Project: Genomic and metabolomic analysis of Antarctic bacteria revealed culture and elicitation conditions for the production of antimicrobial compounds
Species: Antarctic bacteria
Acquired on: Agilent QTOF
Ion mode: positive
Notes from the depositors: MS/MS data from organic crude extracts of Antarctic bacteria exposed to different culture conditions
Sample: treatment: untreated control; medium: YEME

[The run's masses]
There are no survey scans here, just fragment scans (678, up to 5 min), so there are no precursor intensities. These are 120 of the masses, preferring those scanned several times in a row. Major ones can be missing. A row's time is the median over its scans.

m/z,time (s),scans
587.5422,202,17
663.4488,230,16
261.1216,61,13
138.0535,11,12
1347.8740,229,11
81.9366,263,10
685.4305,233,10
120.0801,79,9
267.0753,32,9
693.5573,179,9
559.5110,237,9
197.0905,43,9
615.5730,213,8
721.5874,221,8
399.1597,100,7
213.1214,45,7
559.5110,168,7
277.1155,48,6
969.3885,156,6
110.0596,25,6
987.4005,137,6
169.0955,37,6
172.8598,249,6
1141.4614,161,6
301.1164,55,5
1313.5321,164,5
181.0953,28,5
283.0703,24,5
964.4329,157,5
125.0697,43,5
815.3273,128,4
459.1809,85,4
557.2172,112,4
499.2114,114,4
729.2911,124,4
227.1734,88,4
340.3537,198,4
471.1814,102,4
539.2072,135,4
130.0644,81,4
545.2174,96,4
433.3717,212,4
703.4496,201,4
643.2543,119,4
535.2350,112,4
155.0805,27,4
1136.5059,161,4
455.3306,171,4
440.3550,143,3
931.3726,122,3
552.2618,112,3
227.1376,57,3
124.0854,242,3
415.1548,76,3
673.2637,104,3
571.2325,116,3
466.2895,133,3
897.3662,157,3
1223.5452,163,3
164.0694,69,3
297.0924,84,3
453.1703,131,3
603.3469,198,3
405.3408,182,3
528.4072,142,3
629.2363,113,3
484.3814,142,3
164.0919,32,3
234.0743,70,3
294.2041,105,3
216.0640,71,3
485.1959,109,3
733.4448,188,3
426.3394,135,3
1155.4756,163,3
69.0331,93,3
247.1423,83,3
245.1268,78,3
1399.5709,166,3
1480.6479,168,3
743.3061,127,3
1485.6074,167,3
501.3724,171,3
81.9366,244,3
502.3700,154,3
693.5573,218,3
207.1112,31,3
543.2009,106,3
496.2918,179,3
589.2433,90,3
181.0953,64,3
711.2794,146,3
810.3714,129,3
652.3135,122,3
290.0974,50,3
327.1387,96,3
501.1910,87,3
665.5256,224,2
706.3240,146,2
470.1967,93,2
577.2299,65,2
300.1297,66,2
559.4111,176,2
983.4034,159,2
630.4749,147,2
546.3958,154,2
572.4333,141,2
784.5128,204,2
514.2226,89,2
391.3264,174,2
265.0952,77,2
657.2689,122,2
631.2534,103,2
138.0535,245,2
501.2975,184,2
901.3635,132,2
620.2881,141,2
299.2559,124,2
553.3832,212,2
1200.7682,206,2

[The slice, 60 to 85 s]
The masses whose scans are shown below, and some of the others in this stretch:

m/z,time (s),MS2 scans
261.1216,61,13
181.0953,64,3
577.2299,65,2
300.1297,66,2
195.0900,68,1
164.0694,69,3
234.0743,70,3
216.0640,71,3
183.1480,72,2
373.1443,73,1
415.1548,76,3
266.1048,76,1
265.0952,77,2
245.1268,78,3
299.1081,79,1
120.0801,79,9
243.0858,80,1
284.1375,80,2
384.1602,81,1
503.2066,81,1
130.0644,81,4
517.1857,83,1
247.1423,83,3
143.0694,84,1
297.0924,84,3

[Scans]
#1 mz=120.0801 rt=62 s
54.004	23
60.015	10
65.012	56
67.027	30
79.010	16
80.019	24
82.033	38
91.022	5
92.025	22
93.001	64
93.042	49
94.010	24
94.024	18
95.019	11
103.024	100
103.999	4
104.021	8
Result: Tentative composition C8H10N+. This scan alone may not settle the call.

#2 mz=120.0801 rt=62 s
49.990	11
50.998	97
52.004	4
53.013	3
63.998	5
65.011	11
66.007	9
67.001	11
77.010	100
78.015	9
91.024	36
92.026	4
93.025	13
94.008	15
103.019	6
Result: Tentative composition C8H10N+. This scan alone may not settle the call. Much of the strong signal is not assigned to this ion.

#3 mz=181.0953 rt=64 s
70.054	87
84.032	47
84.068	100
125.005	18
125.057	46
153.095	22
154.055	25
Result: Ion formula C9H13N2O2+; adduct and structure open. This scan alone may not settle the call.

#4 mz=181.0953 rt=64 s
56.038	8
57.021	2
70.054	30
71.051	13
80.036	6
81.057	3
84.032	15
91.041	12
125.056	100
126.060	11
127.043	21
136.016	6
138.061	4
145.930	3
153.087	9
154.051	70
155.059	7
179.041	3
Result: Ion formula C9H13N2O2+; adduct and structure open. This scan alone may not settle the call. Much of the strong signal is not assigned to this ion.

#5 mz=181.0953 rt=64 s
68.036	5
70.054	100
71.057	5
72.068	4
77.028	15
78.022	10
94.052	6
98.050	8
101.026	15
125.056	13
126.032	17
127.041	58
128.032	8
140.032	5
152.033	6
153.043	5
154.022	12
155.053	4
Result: Ion formula C9H13N2O2+; adduct and structure open. This scan alone may not settle the call. Much of the strong signal is not assigned to this ion.

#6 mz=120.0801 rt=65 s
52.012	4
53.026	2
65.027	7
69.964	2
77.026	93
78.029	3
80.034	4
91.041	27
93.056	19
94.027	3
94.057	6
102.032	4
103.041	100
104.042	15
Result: Tentative composition C8H10N+. This scan alone may not settle the call. (p = 0.81)

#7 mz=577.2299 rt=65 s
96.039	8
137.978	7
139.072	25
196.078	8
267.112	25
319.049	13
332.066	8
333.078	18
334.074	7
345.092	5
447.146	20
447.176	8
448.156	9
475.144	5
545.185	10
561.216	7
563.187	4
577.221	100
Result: Formula candidates: C27H37N4O8S+, score 0.27.

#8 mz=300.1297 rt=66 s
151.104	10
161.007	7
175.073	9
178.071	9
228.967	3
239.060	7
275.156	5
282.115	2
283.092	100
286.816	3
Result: Formula candidates: C14H17F3N3O+, score 0.12.

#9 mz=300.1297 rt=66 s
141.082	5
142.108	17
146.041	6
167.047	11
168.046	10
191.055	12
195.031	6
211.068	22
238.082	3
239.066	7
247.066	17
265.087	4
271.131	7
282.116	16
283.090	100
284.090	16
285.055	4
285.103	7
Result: No annotation.

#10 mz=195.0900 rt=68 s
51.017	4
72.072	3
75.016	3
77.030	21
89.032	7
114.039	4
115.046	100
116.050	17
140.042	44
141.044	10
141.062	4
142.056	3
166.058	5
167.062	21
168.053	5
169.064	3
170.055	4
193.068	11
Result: Tentative composition C13H11N2+. This scan alone may not settle the call. Much of the strong signal is not assigned to this ion.

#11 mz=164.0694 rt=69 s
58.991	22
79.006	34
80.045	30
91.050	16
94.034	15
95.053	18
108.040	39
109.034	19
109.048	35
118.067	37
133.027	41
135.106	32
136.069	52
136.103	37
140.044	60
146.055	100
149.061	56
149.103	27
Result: Neutral losses: CH5N to 133.027.

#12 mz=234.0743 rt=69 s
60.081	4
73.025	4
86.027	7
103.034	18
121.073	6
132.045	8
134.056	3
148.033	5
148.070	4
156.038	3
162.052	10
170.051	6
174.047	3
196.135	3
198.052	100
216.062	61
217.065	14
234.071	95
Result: Formula candidates: C5H17NO7P+, score 0.18; C10H11F3NO2+, score 0.11.

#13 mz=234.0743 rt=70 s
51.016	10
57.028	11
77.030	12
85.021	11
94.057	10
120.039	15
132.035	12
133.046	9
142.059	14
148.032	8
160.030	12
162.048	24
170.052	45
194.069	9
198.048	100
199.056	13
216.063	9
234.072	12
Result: Ion formula C12H12NO4+; adduct and structure open. This scan alone may not settle the call. Much of the strong signal is not assigned to this ion.

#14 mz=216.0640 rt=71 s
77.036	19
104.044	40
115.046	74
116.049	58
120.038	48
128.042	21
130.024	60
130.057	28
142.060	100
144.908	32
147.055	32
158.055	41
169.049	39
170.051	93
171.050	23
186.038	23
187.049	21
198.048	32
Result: Ion formula C12H10NO3+; adduct and structure open. This scan alone may not settle the call. Much of the strong signal is not assigned to this ion.

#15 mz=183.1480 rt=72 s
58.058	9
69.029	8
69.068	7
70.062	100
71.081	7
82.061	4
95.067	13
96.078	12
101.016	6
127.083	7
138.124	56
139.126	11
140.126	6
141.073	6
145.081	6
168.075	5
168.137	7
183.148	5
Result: Tentative composition C10H19N2O+. This scan alone may not settle the call. Much of the strong signal is not assigned to this ion.

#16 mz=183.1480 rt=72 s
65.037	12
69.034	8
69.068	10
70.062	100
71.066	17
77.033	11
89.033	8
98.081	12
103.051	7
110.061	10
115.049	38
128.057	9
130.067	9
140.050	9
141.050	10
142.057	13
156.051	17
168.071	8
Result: Tentative composition C10H19N2O+. This scan alone may not settle the call. Much of the strong signal is not assigned to this ion.

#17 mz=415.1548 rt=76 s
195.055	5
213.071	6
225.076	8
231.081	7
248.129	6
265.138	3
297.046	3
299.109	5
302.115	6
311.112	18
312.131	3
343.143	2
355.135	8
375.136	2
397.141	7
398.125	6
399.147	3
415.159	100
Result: Neutral losses: C2H4O2 to 355.135.

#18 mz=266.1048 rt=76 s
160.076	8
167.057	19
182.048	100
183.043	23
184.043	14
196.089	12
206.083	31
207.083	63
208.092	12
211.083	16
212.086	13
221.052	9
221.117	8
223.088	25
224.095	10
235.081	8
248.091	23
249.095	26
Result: Neutral losses: C2H2O to 224.095, C2H4O2 to 206.083.

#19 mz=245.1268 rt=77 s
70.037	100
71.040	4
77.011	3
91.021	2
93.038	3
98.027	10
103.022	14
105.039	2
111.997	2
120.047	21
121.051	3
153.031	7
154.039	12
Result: Tentative composition C14H17N2O2+. This scan alone may not settle the call. Much of the strong signal is not assigned to this ion.

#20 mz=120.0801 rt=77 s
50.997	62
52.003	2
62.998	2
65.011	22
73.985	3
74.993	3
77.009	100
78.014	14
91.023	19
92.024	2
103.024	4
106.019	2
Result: Tentative composition C8H10N+. This scan alone may not settle the call. Much of the strong signal is not assigned to this ion.

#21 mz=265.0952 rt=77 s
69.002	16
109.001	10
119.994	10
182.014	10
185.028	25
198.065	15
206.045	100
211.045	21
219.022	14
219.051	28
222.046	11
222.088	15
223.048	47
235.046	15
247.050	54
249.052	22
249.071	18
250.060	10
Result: Tentative composition C16H13N2O2+. This scan alone may not settle the call.

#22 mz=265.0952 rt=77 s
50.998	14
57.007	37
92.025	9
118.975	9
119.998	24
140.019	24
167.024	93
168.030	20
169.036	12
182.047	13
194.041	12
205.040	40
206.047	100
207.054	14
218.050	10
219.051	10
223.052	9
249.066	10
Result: [M+H]+ of C16H12N2O2; best candidate, uncertain: Perlolyrine, OCc1ccc(-c2nccc3c2[nH]c2ccccc23)o1. This scan alone may not settle the call. (p = 0.64).
Candidates for C16H12N2O2 [M+H]+, with the chance of each:
  Perlolyrine, OCc1ccc(-c2nccc3c2[nH]c2ccccc23)o1, p=0.64
  other, p=0.36
Annotated peaks:
  207.054 = C13H7N2O+ (C3H6O lost)
  249.066 = C15H9N2O2+ (CH4 lost)

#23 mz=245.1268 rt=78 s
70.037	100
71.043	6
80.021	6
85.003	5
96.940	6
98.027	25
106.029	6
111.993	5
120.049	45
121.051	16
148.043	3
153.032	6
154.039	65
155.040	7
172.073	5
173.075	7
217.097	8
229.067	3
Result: Tentative composition C14H17N2O2+. This scan alone may not settle the call. Much of the strong signal is not assigned to this ion.

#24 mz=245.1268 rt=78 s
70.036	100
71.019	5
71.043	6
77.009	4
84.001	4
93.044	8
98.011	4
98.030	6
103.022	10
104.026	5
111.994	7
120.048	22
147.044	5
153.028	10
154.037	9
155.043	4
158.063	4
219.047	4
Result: Tentative composition C14H17N2O2+. This scan alone may not settle the call. Much of the strong signal is not assigned to this ion.

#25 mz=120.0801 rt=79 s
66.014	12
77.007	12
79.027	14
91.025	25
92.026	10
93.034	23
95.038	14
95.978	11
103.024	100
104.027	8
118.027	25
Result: Tentative composition C8H10N+.

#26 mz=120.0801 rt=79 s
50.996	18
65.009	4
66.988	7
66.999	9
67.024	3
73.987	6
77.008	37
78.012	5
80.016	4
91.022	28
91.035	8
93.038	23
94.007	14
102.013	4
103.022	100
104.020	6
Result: Tentative composition C8H10N+. This scan alone may not settle the call. Much of the strong signal is not assigned to this ion.

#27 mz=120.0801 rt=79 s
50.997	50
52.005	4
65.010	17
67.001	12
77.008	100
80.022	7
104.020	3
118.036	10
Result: Tentative composition C8H10N+. This scan alone may not settle the call. Much of the strong signal is not assigned to this ion.

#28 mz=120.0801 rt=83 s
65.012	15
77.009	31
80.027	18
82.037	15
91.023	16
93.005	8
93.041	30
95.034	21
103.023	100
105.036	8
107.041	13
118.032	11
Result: Tentative composition C8H10N+.

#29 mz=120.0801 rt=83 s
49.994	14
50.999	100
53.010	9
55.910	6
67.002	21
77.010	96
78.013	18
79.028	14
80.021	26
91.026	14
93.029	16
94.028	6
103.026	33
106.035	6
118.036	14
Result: Tentative composition C8H10N+. This scan alone may not settle the call. Much of the strong signal is not assigned to this ion.

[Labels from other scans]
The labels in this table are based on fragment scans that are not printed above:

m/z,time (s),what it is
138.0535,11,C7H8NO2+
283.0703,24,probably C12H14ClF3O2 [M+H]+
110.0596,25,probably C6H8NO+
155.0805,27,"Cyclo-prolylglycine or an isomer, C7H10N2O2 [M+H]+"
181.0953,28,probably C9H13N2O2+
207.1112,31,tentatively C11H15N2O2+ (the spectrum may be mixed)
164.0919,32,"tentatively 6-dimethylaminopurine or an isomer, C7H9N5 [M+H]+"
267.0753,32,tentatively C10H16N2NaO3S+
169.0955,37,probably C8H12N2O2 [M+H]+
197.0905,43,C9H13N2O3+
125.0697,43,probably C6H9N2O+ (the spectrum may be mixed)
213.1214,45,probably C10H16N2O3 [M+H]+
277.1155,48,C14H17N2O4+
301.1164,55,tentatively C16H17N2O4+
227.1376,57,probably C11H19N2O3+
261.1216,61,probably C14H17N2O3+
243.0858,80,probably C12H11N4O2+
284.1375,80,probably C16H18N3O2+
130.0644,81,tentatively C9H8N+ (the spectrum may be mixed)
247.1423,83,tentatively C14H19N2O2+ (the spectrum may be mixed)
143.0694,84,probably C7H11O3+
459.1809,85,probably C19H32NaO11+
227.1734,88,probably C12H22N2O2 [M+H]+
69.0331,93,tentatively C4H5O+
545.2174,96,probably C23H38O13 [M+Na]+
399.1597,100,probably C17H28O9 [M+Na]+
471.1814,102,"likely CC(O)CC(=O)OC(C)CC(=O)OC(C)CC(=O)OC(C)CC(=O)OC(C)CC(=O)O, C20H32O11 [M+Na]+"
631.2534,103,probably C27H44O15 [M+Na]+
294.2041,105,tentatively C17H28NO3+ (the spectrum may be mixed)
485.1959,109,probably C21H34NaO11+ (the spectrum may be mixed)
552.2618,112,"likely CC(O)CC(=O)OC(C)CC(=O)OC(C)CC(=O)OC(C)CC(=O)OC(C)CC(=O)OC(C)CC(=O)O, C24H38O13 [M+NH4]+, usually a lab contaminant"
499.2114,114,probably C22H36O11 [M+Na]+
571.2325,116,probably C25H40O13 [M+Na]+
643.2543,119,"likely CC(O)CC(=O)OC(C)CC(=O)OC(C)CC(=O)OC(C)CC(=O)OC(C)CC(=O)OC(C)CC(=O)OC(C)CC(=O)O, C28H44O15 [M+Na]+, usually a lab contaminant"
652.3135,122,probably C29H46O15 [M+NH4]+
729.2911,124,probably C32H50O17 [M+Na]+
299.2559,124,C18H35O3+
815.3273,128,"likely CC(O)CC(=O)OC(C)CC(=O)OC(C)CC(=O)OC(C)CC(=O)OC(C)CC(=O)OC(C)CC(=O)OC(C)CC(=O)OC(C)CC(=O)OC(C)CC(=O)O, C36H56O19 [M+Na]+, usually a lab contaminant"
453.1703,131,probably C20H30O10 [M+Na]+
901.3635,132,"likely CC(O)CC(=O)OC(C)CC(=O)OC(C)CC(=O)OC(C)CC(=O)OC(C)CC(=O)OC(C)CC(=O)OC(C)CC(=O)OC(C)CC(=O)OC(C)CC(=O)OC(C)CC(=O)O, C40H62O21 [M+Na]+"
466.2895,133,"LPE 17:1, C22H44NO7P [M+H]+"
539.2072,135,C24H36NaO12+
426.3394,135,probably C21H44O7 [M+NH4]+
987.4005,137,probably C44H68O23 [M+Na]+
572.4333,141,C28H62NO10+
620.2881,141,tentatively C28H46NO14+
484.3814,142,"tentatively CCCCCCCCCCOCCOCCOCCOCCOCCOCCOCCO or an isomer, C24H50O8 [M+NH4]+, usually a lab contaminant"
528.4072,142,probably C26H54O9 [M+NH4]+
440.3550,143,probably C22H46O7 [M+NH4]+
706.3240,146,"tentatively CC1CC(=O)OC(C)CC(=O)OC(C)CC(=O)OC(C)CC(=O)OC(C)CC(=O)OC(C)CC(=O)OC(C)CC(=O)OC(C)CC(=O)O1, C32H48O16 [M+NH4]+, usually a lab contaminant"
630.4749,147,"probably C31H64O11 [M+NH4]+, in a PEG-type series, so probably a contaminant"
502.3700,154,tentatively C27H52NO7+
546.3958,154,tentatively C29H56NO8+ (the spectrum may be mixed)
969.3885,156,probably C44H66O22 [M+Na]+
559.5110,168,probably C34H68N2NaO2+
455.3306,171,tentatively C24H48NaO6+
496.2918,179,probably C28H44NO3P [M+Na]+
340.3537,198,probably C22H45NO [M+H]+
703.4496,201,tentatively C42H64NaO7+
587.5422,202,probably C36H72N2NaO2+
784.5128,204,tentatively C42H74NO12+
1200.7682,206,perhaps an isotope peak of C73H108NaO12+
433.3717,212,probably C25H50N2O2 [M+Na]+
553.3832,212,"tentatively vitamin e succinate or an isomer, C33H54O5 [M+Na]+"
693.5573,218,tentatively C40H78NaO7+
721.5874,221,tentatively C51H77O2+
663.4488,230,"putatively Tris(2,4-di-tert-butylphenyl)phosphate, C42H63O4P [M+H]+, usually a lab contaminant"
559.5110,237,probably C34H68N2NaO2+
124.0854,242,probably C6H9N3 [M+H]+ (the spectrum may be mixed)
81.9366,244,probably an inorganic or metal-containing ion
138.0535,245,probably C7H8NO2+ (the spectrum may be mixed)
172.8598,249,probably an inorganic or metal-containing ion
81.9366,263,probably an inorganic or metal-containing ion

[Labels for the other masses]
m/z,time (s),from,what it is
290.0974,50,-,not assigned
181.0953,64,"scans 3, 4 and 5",probably C9H13N2O2+
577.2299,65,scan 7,not assigned
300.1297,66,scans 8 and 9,not assigned
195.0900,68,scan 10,tentatively C13H11N2+ (the spectrum may be mixed)
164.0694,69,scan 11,not assigned
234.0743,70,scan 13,probably C12H12NO4+ (the spectrum may be mixed)
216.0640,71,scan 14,probably C12H10NO3+ (the spectrum may be mixed)
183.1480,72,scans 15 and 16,tentatively C10H19N2O+ (the spectrum may be mixed)
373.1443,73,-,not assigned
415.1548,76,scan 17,not assigned
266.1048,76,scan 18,not assigned
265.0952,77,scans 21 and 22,"tentatively Perlolyrine, C16H12N2O2 [M+H]+"
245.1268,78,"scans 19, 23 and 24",tentatively C14H17N2O2+ (the spectrum may be mixed)
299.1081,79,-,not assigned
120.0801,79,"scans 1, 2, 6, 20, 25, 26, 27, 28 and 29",tentatively C8H10N+
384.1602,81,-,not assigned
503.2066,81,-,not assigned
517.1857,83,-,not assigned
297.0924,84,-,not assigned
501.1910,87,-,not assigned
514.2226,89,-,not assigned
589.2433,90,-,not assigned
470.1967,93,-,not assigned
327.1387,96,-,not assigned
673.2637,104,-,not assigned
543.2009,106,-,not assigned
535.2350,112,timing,"probably [M+H]+ of the molecule that gives 552.2618 (C24H38O13), usually a lab contaminant"
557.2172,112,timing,"probably [M+Na]+ of the molecule that gives 552.2618 (C24H38O13), usually a lab contaminant"
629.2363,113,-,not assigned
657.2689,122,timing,probably [M+Na]+ of the molecule that gives 652.3135 (C29H46O15)
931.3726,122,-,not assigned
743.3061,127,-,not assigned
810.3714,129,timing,"probably [M+NH4]+ of the molecule that gives 815.3273 (C36H56O19), usually a lab contaminant"
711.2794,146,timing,"probably [M+Na]+ of the molecule that gives 706.3240 (C32H48O16), usually a lab contaminant"
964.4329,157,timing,probably [M+NH4]+ of the molecule that gives 969.3885 (C44H66O22)
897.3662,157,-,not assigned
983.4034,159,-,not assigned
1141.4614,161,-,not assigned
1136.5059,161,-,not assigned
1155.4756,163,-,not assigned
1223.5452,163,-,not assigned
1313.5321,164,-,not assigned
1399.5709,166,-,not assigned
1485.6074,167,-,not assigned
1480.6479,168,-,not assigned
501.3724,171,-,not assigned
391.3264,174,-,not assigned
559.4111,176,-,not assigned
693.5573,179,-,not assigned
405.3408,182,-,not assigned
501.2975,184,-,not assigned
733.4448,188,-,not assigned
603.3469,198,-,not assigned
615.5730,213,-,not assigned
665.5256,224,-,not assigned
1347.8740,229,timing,"probably [2M+Na]+ of the molecule that gives 663.4488 (putatively Tris(2,4-di-tert-butylphenyl)phosphate), usually a lab contaminant"
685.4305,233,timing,"probably [M+Na]+ of the molecule that gives 663.4488 (putatively Tris(2,4-di-tert-butylphenyl)phosphate), usually a lab contaminant"

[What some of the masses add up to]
- At 112 s, 3 masses probably come from one molecule, likely CC(O)CC(=O)OC(C)CC(=O)OC(C)CC(=O)OC(C)CC(=O)OC(C)CC(=O)OC(C)CC(=O)O (C24H38O13), usually a lab contaminant: 552.2618 [M+NH4]+, 535.2350 [M+H]+ and 557.2172 [M+Na]+.
- At 122 s, 2 masses probably come from one molecule, C29H46O15: 652.3135 [M+NH4]+ and 657.2689 [M+Na]+.
- At 128 s, 2 masses probably come from one molecule, likely CC(O)CC(=O)OC(C)CC(=O)OC(C)CC(=O)OC(C)CC(=O)OC(C)CC(=O)OC(C)CC(=O)OC(C)CC(=O)OC(C)CC(=O)OC(C)CC(=O)O (C36H56O19), usually a lab contaminant: 815.3273 [M+Na]+ and 810.3714 [M+NH4]+.
- At 146 s, 2 masses probably come from one molecule, tentatively CC1CC(=O)OC(C)CC(=O)OC(C)CC(=O)OC(C)CC(=O)OC(C)CC(=O)OC(C)CC(=O)OC(C)CC(=O)OC(C)CC(=O)O1 (C32H48O16), usually a lab contaminant: 706.3240 [M+NH4]+ and 711.2794 [M+Na]+.
- At 156 s, 2 masses probably come from one molecule, C44H66O22: 969.3885 [M+Na]+ and 964.4329 [M+NH4]+.
- At 230 s, 3 masses probably come from one molecule, putatively Tris(2,4-di-tert-butylphenyl)phosphate (C42H63O4P), usually a lab contaminant: 663.4488 [M+H]+, 685.4305 [M+Na]+ and 1347.8740 [2M+Na]+.